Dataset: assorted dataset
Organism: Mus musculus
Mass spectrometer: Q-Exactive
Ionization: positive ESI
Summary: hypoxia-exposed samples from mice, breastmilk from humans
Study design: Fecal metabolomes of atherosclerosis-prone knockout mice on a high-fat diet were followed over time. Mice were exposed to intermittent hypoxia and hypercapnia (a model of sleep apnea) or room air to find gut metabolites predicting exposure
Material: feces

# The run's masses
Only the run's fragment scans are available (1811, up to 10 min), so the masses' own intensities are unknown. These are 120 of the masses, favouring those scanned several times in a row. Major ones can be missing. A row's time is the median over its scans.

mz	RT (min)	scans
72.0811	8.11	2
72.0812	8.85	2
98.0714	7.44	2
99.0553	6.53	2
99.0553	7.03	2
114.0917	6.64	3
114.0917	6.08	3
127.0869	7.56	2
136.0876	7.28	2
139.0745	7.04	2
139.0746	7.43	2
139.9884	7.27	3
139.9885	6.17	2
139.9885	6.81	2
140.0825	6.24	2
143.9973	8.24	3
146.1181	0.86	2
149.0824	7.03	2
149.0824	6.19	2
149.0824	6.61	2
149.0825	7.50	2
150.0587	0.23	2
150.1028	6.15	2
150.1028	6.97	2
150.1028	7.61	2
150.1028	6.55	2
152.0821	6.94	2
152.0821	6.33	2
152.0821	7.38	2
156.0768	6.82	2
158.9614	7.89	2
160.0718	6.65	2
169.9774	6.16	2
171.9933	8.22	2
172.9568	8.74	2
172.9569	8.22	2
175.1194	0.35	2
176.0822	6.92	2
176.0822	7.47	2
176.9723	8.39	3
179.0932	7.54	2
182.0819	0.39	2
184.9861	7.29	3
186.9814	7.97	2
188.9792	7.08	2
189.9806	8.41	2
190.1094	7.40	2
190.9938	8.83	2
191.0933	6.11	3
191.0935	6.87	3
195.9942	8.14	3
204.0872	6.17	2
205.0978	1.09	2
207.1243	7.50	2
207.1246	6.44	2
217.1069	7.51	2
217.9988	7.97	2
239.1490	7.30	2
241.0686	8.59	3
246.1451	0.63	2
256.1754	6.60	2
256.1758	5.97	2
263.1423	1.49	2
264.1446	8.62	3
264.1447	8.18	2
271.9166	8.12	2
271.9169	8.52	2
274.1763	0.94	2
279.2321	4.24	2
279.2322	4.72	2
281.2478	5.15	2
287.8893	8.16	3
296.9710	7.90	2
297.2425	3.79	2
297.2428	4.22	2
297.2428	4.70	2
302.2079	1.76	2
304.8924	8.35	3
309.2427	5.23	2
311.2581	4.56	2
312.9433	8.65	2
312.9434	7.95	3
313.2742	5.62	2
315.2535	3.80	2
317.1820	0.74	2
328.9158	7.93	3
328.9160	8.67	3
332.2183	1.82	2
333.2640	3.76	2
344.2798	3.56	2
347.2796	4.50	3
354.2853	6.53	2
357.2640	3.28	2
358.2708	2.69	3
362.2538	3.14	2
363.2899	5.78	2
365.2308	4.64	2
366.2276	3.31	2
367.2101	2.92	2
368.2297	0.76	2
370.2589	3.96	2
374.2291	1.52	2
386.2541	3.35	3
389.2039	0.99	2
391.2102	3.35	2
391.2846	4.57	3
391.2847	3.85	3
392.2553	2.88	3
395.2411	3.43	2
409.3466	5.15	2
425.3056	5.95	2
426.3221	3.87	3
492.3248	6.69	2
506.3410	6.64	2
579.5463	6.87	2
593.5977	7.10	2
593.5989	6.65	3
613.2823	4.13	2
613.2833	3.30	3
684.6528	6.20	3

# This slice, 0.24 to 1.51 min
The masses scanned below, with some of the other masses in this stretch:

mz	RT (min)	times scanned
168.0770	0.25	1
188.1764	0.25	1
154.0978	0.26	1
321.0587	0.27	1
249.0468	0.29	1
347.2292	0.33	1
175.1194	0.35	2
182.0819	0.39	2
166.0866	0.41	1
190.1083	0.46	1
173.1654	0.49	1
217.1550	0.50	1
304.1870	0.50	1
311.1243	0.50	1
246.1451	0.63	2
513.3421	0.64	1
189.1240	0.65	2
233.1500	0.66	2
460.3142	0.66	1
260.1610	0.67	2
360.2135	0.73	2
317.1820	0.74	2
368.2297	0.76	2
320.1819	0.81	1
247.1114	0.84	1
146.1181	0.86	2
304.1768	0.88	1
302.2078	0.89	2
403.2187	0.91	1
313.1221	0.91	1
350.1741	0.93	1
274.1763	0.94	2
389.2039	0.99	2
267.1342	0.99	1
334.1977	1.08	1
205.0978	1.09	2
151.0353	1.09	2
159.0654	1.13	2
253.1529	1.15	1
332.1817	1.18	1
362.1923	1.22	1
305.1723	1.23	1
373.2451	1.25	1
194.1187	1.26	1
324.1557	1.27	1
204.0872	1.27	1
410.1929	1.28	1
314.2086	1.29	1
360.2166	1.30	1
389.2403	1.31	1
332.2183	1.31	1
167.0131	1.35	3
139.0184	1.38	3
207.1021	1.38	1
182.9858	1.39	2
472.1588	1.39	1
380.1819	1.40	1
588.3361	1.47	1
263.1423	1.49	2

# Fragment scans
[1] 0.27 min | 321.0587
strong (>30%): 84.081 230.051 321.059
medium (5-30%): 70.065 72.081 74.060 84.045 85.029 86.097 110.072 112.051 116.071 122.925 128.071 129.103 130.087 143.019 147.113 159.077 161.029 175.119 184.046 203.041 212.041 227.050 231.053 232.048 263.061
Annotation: By mass alone: 159.077 C6H11N2O3+, 130.087 C6H12NO2+, 129.103 C6H13N2O+, 128.071 C6H10NO2+, 116.071 C5H10NO2+, 112.051 C4H6N3O+, 110.072 C5H8N3+, 86.097 C5H12N+, 85.029 C4H5O2+, 84.081 C5H10N+, 84.045 C4H6NO+, 74.060 C3H8NO+, 72.081 C4H10N+, 70.065 C4H8N+. Possible markers: 110.072 (histidine immonium), 86.097 (leucine or isoleucine immonium), 84.081 (lysine or pipecolate immonium).

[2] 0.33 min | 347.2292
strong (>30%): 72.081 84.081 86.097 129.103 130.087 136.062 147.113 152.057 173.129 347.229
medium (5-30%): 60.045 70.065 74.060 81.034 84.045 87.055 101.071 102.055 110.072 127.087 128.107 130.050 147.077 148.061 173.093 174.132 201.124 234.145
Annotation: Ion C15H31N4O5+, likely [M+H]+ of C15H30N4O5; structure open.
Peaks:
- 60.045: C2H6NO+
- 70.065: C4H8N+
- 72.081: C4H10N+
- 74.060: C3H8NO+
- 81.034: C5H5O+
- 84.045: C4H6NO+
- 84.081: C5H10N+
- 86.097: C5H12N+
- 87.055: C3H7N2O+
- 101.071: C4H9N2O+
- 102.055: C4H8NO2+
- 110.072: C5H8N3+
- 127.087: C6H11N2O+
- 128.107: C7H14NO+
- 129.103: C6H13N2O+
- 130.050: C5H8NO3+
- 130.087: C6H12NO2+
- 147.077: C5H11N2O3+
- 147.113: C6H15N2O2+
- 148.061: C5H10NO4+
- 173.093: C7H13N2O3+
- 173.129: C8H17N2O2+
- 201.124: C9H17N2O3+
- 234.145: C9H20N3O4+
- 347.229: C15H31N4O5+ (precursor)
Ranked candidates for C15H30N4O5 [M+H]+:
- isoleucylseryllysine, CCC(C)C(N)C(=O)NC(CO)C(=O)NC(CCCCN)C(=O)O 13%
- Leu-Ser-Lys, CC(C)CC(N)C(=O)NC(CO)C(=O)NC(CCCCN)C(=O)O 9%
- serylisoleucyllysine, CCC(C)C(NC(=O)C(N)CO)C(=O)NC(CCCCN)C(=O)O 6%
- serylleucyllysine, CC(C)CC(NC(=O)C(N)CO)C(=O)NC(CCCCN)C(=O)O 5%
- not listed 67%

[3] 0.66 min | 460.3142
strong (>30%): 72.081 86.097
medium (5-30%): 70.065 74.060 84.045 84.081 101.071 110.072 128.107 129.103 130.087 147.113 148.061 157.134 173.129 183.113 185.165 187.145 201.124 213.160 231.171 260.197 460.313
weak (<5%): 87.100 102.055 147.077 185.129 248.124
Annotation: Ion C21H42N5O6+, likely [M+H]+ of C21H41N5O6; structure open.
Peaks:
- 70.065: C4H8N+
- 72.081: C4H10N+
- 74.060: C3H8NO+
- 84.045: C4H6NO+
- 84.081: C5H10N+
- 86.097: C5H12N+
- 101.071: C4H9N2O+
- 102.055: C4H8NO2+
- 110.072: C5H8N3+
- 128.107: C7H14NO+
- 129.103: C6H13N2O+
- 130.087: C6H12NO2+
- 147.077: C5H11N2O3+
- 147.113: C6H15N2O2+
- 148.061: C5H10NO4+
- 157.134: C8H17N2O+
- 173.129: C8H17N2O2+
- 183.113: C9H15N2O2+
- 185.129: C9H17N2O2+
- 185.165: C10H21N2O+
- 187.145: C9H19N2O2+
- 201.124: C9H17N2O3+
- 213.160: C11H21N2O2+
- 231.171: C11H23N2O3+
- 248.124: C9H18N3O5+
- 260.197: C12H26N3O3+
- 460.313: C21H42N5O6+ (precursor)

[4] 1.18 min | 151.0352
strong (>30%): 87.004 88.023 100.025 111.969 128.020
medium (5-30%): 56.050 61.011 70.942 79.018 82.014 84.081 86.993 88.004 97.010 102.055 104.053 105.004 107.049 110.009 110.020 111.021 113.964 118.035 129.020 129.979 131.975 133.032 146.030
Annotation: Likely magnesium adduct ion: MgC5H7N2O2+.

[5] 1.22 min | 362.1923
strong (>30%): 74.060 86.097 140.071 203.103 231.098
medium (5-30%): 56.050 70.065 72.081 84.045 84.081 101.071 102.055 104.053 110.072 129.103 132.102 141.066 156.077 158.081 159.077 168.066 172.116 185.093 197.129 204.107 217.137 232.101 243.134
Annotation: Ion C15H28N3O7+, likely [M+H]+ of C15H27N3O7; structure open.
Peaks:
- 56.050: C3H6N+
- 70.065: C4H8N+
- 72.081: C4H10N+
- 74.060: C3H8NO+
- 84.045: C4H6NO+
- 84.081: C5H10N+
- 86.097: C5H12N+
- 101.071: C4H9N2O+
- 102.055: C4H8NO2+
- 110.072: C5H8N3+
- 129.103: C6H13N2O+
- 132.102: C6H14NO2+
- 140.071: C7H10NO2+
- 141.066: C6H9N2O2+
- 156.077: C6H10N3O2+
- 158.081: C7H12NO3+
- 159.077: C6H11N2O3+
- 168.066: C8H10NO3+
- 185.093: C8H13N2O3+
- 197.129: C10H17N2O2+
- 203.103: C8H15N2O4+
- 231.098: C9H15N2O5+
- 243.134: C11H19N2O4+
Ranked candidates for C15H27N3O7 [M+H]+:
- Thr-Glu-Leu, CC(C)CC(NC(=O)C(CCC(=O)O)NC(=O)C(N)C(C)O)C(=O)O 25%
- Thr-Glu-Ile, CCC(C)C(NC(=O)C(CCC(=O)O)NC(=O)C(N)C(C)O)C(=O)O 9%
- not listed 66%

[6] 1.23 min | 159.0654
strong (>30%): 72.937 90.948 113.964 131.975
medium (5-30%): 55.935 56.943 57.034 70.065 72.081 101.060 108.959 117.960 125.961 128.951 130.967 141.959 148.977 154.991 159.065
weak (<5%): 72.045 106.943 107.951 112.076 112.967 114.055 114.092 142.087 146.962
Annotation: Best ion formula, uncertain: C7H11O4+. A better scan would help confirm this. Some main peaks are unassigned, so the spectrum may be mixed.

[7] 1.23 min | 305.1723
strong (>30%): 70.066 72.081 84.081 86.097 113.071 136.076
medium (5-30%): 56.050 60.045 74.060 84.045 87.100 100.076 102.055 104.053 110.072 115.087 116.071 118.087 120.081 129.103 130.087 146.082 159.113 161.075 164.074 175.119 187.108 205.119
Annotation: Ion C13H25N2O6+, likely [M+H]+ of C13H24N2O6; structure open. Class: Carboxylic acids and derivatives.
Peaks:
- 56.050: C3H6N+
- 60.045: C2H6NO+
- 70.066: C4H8N+
- 72.081: C4H10N+
- 74.060: C3H8NO+
- 84.045: C4H6NO+
- 84.081: C5H10N+
- 86.097: C5H12N+
- 100.076: C5H10NO+
- 102.055: C4H8NO2+
- 113.071: C5H9N2O+
- 115.087: C5H11N2O+
- 116.071: C5H10NO2+
- 118.087: C5H12NO2+
- 120.081: C8H10N+
- 129.103: C6H13N2O+
- 130.087: C6H12NO2+
- 136.076: C8H10NO+
- 146.082: C6H12NO3+
- 159.113: C7H15N2O2+
- 187.108: C8H15N2O3+
- 205.119: C8H17N2O4+

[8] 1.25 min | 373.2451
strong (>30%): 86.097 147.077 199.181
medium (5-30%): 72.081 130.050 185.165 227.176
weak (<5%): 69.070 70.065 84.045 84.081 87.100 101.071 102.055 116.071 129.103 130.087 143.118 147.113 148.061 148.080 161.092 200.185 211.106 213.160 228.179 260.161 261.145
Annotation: [M+H]+ of C17H32N4O5; a weak lead is Ile-Ile-Gln, CCC(C)C(N)C(=O)NC(C(=O)NC(CCC(N)=O)C(=O)O)C(C)CC or something close to it. Class: Polypeptides.
Peaks:
- 72.081: C4H10N+
- 84.045: C4H6NO+
- 84.081: C5H10N+
- 86.097: C5H12N+
- 130.050: C5H8NO3+
- 147.077: C5H11N2O3+
- 148.061: C5H10NO4+
- 185.165: C10H21N2O+
- 199.181: C11H23N2O+
- 227.176: C12H23N2O2+
- 261.145: C11H21N2O5+
Ranked candidates for C17H32N4O5 [M+H]+:
- Ile-Ile-Gln, CCC(C)C(N)C(=O)NC(C(=O)NC(CCC(N)=O)C(=O)O)C(C)CC 12%
- Ile-Leu-Gln, CCC(C)C(N)C(=O)NC(CC(C)C)C(=O)NC(CCC(N)=O)C(=O)O 4%
- Leu-Leu-Gln, CC(C)CC(N)C(=O)NC(CC(C)C)C(=O)NC(CCC(N)=O)C(=O)O 3%
- not listed 81%

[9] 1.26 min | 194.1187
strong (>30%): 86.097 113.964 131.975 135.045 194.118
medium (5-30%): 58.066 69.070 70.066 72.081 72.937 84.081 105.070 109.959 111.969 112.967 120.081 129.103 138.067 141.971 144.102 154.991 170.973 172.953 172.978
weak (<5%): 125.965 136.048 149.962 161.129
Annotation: Ion C11H16NO2+, likely [M+H]+ of C11H15NO2; structure open.
Peaks:
- 58.066: C3H8N+
- 69.070: C5H9+
- 70.066: C4H8N+
- 72.081: C4H10N+
- 84.081: C5H10N+
- 86.097: C5H12N+
- 105.070: C8H9+ loss of C3H7NO2
- 120.081: C8H10N+ loss of C3H6O2
- 135.045: C8H7O2+ loss of C3H9N
- 144.102: C7H14NO2+ loss of C4H2
- 194.118: C11H16NO2+ (precursor)

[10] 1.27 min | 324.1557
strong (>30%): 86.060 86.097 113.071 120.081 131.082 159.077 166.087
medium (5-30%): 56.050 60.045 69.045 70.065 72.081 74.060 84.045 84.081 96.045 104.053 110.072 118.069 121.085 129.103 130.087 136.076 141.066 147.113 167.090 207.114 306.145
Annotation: [M+H]+ of C15H21N3O5; probably Ala-Ser-Phe, CC(N)C(=O)NC(CO)C(=O)NC(Cc1ccccc1)C(=O)O or a near isomer. Class: Polypeptides.
Peaks:
- 56.050: C3H6N+
- 60.045: C2H6NO+
- 69.045: C3H5N2+
- 70.065: C4H8N+
- 72.081: C4H10N+
- 74.060: C3H8NO+
- 84.045: C4H6NO+
- 84.081: C5H10N+
- 86.060: C4H8NO+
- 86.097: C5H12N+
- 96.045: C5H6NO+
- 110.072: C5H8N3+
- 113.071: C5H9N2O+
- 120.081: C8H10N+
- 129.103: C6H13N2O+
- 130.087: C6H12NO2+
- 131.082: C5H11N2O2+
- 136.076: C8H10NO+
- 141.066: C6H9N2O2+
- 147.113: C6H15N2O2+
- 159.077: C6H11N2O3+
- 166.087: C9H12NO2+
- 207.114: C11H15N2O2+
- 306.145: C15H20N3O4+ loss of H2O

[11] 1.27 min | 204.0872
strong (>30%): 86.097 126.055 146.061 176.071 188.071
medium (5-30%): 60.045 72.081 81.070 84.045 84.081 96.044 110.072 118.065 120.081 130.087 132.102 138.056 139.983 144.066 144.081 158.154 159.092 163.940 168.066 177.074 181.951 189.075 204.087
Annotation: Best ion formula, uncertain: C8H14NO5+. A better scan would help confirm this.

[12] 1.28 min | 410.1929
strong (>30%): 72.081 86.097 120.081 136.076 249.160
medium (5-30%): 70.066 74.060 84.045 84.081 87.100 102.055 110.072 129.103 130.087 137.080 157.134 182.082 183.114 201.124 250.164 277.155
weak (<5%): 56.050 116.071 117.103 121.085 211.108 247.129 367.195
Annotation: Ion C19H28N3O7+, likely [M+H]+ of C19H27N3O7; structure open. Class: Polypeptides.
Peaks:
- 56.050: C3H6N+
- 70.066: C4H8N+
- 72.081: C4H10N+
- 74.060: C3H8NO+
- 84.045: C4H6NO+
- 84.081: C5H10N+
- 86.097: C5H12N+
- 102.055: C4H8NO2+
- 110.072: C5H8N3+
- 116.071: C5H10NO2+
- 117.103: C5H13N2O+
- 120.081: C8H10N+
- 129.103: C6H13N2O+
- 130.087: C6H12NO2+
- 136.076: C8H10NO+
- 157.134: C8H17N2O+
- 182.082: C9H12NO3+
- 183.114: C9H15N2O2+
- 201.124: C9H17N2O3+
- 211.108: C10H15N2O3+
- 247.129: C10H19N2O5+
- 249.160: C14H21N2O2+
- 277.155: C15H21N2O3+
Ranked candidates for C19H27N3O7 [M+H]+:
- Leu-Tyr-Asp, CC(C)CC(N)C(=O)NC(Cc1ccc(O)cc1)C(=O)NC(CC(=O)O)C(=O)O 25%
- Ile-Tyr-Asp, CCC(C)C(N)C(=O)NC(Cc1ccc(O)cc1)C(=O)NC(CC(=O)O)C(=O)O 6%
- not listed 69%

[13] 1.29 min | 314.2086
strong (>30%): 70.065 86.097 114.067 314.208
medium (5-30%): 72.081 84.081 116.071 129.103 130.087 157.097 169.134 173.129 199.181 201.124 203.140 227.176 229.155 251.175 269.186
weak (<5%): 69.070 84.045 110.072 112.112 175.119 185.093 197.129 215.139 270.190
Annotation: Best ion formula, uncertain: C15H28N3O4+.
Peaks:
- 70.065: C4H8N+
- 72.081: C4H10N+
- 84.045: C4H6NO+
- 84.081: C5H10N+
- 86.097: C5H12N+
- 110.072: C5H8N3+
- 114.067: C4H8N3O+
- 116.071: C5H10NO2+
- 129.103: C6H13N2O+
- 130.087: C6H12NO2+
- 157.097: C7H13N2O2+
- 169.134: C9H17N2O+
- 173.129: C8H17N2O2+
- 185.093: C8H13N2O3+
- 197.129: C10H17N2O2+
- 199.181: C11H23N2O+
- 201.124: C9H17N2O3+
- 203.140: C9H19N2O3+
- 227.176: C12H23N2O2+ loss of C3H5NO2
- 229.155: C11H21N2O3+ loss of C4H7NO
- 251.175: C14H23N2O2+ loss of CH5NO2
- 269.186: C14H25N2O3+ loss of CH3NO
- 314.208: C15H28N3O4+ (precursor)

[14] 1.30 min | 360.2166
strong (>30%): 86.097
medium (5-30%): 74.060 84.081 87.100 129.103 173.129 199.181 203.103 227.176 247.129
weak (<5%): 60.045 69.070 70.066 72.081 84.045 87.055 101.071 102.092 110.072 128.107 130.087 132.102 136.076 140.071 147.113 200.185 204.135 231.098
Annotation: By mass alone: 173.129 C8H17N2O2+, 129.103 C6H13N2O+, 86.097 C5H12N+, 84.081 C5H10N+, 74.060 C3H8NO+. Possible markers: 86.097 (leucine or isoleucine immonium).

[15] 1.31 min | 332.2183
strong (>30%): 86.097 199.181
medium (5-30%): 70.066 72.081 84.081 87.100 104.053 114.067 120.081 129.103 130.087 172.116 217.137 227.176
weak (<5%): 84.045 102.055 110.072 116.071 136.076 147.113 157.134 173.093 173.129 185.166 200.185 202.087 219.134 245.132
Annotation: [M+H]+ of C15H29N3O5; a weak lead is Leu-Ser-Ile, CCC(C)C(NC(=O)C(CO)NC(=O)C(N)CC(C)C)C(=O)O or something close to it.
Peaks:
- 70.066: C4H8N+
- 72.081: C4H10N+
- 84.081: C5H10N+
- 86.097: C5H12N+
- 114.067: C4H8N3O+
- 120.081: C8H10N+
- 129.103: C6H13N2O+
- 130.087: C6H12NO2+
- 136.076: C8H10NO+
- 199.181: C11H23N2O+
- 227.176: C12H23N2O2+

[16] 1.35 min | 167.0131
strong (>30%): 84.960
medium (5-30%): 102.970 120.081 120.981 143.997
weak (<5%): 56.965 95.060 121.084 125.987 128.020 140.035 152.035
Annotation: Likely calcium adduct ion: CaC5H7N2O2+.

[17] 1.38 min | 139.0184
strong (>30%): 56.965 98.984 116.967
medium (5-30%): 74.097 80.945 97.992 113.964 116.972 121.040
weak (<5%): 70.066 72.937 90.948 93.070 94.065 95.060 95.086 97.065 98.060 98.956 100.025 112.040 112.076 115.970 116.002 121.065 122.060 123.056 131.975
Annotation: Likely calcium adduct ion: CaC4H7N2O+.

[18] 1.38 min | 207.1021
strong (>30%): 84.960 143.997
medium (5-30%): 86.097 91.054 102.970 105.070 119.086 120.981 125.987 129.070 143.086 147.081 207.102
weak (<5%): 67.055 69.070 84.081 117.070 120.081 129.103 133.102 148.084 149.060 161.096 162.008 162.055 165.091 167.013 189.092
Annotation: Neutral losses: C2H4O2 to 147.081, CH2O2 + H2O to 143.086. By mass alone: 143.086 C11H11+, 129.070 C10H9+, 119.086 C9H11+, 105.070 C8H9+, 91.054 C7H7+, 86.097 C5H12N+.

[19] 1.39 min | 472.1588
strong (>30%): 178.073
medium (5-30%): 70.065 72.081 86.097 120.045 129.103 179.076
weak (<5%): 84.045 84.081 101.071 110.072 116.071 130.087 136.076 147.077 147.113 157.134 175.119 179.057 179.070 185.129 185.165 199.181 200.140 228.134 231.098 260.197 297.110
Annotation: Tentatively 10-Formyldihydrofolate, Nc1nc2c(c(=O)[nH]1)N=C(CN(C=O)c1ccc(C(=O)NC(CCC(=O)O)C(=O)O)cc1)CN2 (C20H21N7O7, [M+H]+). Class: Carboxylic acids and derivatives.
Peaks:
- 70.065: C4H8N+
- 72.081: C4H10N+
- 84.081: C5H10N+
- 86.097: C5H12N+
- 120.045: C7H6NO+
- 129.103: C6H13N2O+
- 178.073: C7H8N5O+
Ranked candidates for C20H21N7O7 [M+H]+:
- 10-Formyldihydrofolate, Nc1nc2c(c(=O)[nH]1)N=C(CN(C=O)c1ccc(C(=O)NC(CCC(=O)O)C(=O)O)cc1)CN2 67%
- Nc1nc2c(c(=O)[nH]1)N=C(CNc1ccc(C(=O)NC(CCC(=O)OC=O)C(=O)O)cc1)CN2 7%
- Nc1nc2c(c(=O)[nH]1)N(C=O)C(CNc1ccc(C(=O)NC(CCC(=O)O)C(=O)O)cc1)C=N2 5%
- Nc1nc2c(c(=O)[nH]1)N=C(CNc1ccc(C(=O)N(C=O)C(CCC(=O)O)C(=O)O)cc1)CN2 4%
- not listed 17%

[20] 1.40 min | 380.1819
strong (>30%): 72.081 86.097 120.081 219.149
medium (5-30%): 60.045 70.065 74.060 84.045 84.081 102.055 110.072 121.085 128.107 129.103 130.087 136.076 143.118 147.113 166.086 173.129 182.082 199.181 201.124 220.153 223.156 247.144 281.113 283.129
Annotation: [M+H]+ of C18H25N3O6; a weak lead is Val-Phe-Asp, CC(C)C(N)C(=O)NC(Cc1ccccc1)C(=O)NC(CC(=O)O)C(=O)O or something close to it.
Peaks:
- 60.045: C2H6NO+
- 70.065: C4H8N+
- 72.081: C4H10N+
- 74.060: C3H8NO+
- 84.045: C4H6NO+
- 84.081: C5H10N+
- 86.097: C5H12N+
- 102.055: C4H8NO2+
- 110.072: C5H8N3+
- 120.081: C8H10N+
- 128.107: C7H14NO+
- 129.103: C6H13N2O+
- 130.087: C6H12NO2+
- 136.076: C8H10NO+
- 143.118: C7H15N2O+
- 147.113: C6H15N2O2+
- 166.086: C9H12NO2+
- 173.129: C8H17N2O2+
- 182.082: C9H12NO3+
- 201.124: C9H17N2O3+
- 219.149: C13H19N2O+
- 247.144: C14H19N2O2+
- 281.113: C13H17N2O5+ loss of C5H9NO
- 283.129: C13H19N2O5+ loss of C5H7NO

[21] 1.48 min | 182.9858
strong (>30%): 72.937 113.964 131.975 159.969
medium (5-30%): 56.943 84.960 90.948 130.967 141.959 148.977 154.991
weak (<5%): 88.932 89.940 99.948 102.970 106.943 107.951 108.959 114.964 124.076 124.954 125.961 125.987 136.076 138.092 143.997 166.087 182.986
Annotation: Reads as inorganic or metal-containing ion.

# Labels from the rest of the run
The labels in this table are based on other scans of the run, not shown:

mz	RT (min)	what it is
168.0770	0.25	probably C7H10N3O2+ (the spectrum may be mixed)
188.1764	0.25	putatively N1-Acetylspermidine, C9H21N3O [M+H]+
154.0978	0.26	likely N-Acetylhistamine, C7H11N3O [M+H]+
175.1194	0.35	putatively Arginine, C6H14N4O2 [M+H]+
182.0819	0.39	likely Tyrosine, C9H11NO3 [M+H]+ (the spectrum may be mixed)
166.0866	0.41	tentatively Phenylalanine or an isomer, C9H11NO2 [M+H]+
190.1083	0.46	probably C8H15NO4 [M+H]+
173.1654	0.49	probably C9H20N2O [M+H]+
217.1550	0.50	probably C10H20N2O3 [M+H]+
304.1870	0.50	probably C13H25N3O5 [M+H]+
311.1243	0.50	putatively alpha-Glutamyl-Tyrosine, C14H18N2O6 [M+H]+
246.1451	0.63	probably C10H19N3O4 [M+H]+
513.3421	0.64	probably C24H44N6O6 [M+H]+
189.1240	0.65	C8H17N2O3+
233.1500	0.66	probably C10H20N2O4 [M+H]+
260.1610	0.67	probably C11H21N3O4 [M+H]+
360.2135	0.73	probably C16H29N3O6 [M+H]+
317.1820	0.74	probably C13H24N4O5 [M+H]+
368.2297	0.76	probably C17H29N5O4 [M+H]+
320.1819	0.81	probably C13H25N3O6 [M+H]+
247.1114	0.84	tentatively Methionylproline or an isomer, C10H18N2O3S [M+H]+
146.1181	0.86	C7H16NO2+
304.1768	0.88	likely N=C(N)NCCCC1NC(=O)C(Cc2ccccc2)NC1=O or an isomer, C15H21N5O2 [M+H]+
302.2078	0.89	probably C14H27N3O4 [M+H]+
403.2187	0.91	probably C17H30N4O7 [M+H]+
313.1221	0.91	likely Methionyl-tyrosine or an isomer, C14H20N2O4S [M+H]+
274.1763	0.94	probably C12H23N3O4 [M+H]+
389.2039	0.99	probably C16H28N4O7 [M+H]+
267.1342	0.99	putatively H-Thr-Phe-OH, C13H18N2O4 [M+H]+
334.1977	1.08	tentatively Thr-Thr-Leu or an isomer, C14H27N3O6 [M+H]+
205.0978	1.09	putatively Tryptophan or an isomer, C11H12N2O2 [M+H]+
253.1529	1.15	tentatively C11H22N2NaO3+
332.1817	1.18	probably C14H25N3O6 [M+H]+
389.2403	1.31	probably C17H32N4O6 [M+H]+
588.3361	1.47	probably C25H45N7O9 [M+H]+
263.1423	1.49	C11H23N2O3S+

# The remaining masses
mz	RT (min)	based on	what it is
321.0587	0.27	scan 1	unknown
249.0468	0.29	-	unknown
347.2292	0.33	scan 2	probably C15H30N4O5 [M+H]+
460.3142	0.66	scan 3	probably C21H41N5O6 [M+H]+
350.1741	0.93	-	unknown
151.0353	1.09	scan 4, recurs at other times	probably a magnesium adduct ion (perhaps background, or a peak's tail)
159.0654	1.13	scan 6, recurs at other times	tentatively C7H11O4+ (the spectrum may be mixed) (perhaps background, or a peak's tail)
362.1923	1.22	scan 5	probably C15H27N3O7 [M+H]+
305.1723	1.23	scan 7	probably C13H24N2O6 [M+H]+
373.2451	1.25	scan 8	tentatively Ile-Ile-Gln or an isomer, C17H32N4O5 [M+H]+
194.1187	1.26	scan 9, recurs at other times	probably C11H15NO2 [M+H]+ (perhaps background, or a peak's tail)
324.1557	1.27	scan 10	likely Ala-Ser-Phe or an isomer, C15H21N3O5 [M+H]+
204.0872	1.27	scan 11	tentatively C8H14NO5+
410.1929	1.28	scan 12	probably C19H27N3O7 [M+H]+
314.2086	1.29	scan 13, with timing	probably [M+H-H2O]+ of the molecule that gives 332.2183 (tentatively Leu-Ser-Ile or an isomer)
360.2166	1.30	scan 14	unknown
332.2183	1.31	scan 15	tentatively Leu-Ser-Ile or an isomer, C15H29N3O5 [M+H]+
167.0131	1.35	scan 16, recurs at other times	probably a calcium adduct ion (perhaps background, or a peak's tail)
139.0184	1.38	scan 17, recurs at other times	probably a calcium adduct ion (perhaps background, or a peak's tail)
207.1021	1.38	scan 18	unknown
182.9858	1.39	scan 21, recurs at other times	probably an inorganic or metal-containing ion (perhaps background, or a peak's tail)
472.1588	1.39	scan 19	tentatively 10-Formyldihydrofolate, C20H21N7O7 [M+H]+
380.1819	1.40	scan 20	tentatively Val-Phe-Asp or an isomer, C18H25N3O6 [M+H]+

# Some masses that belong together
- At 1.31 min, 2 masses probably come from one molecule, tentatively Leu-Ser-Ile or an isomer (C15H29N3O5): 332.2183 [M+H]+ and 314.2086 [M+H-H2O]+.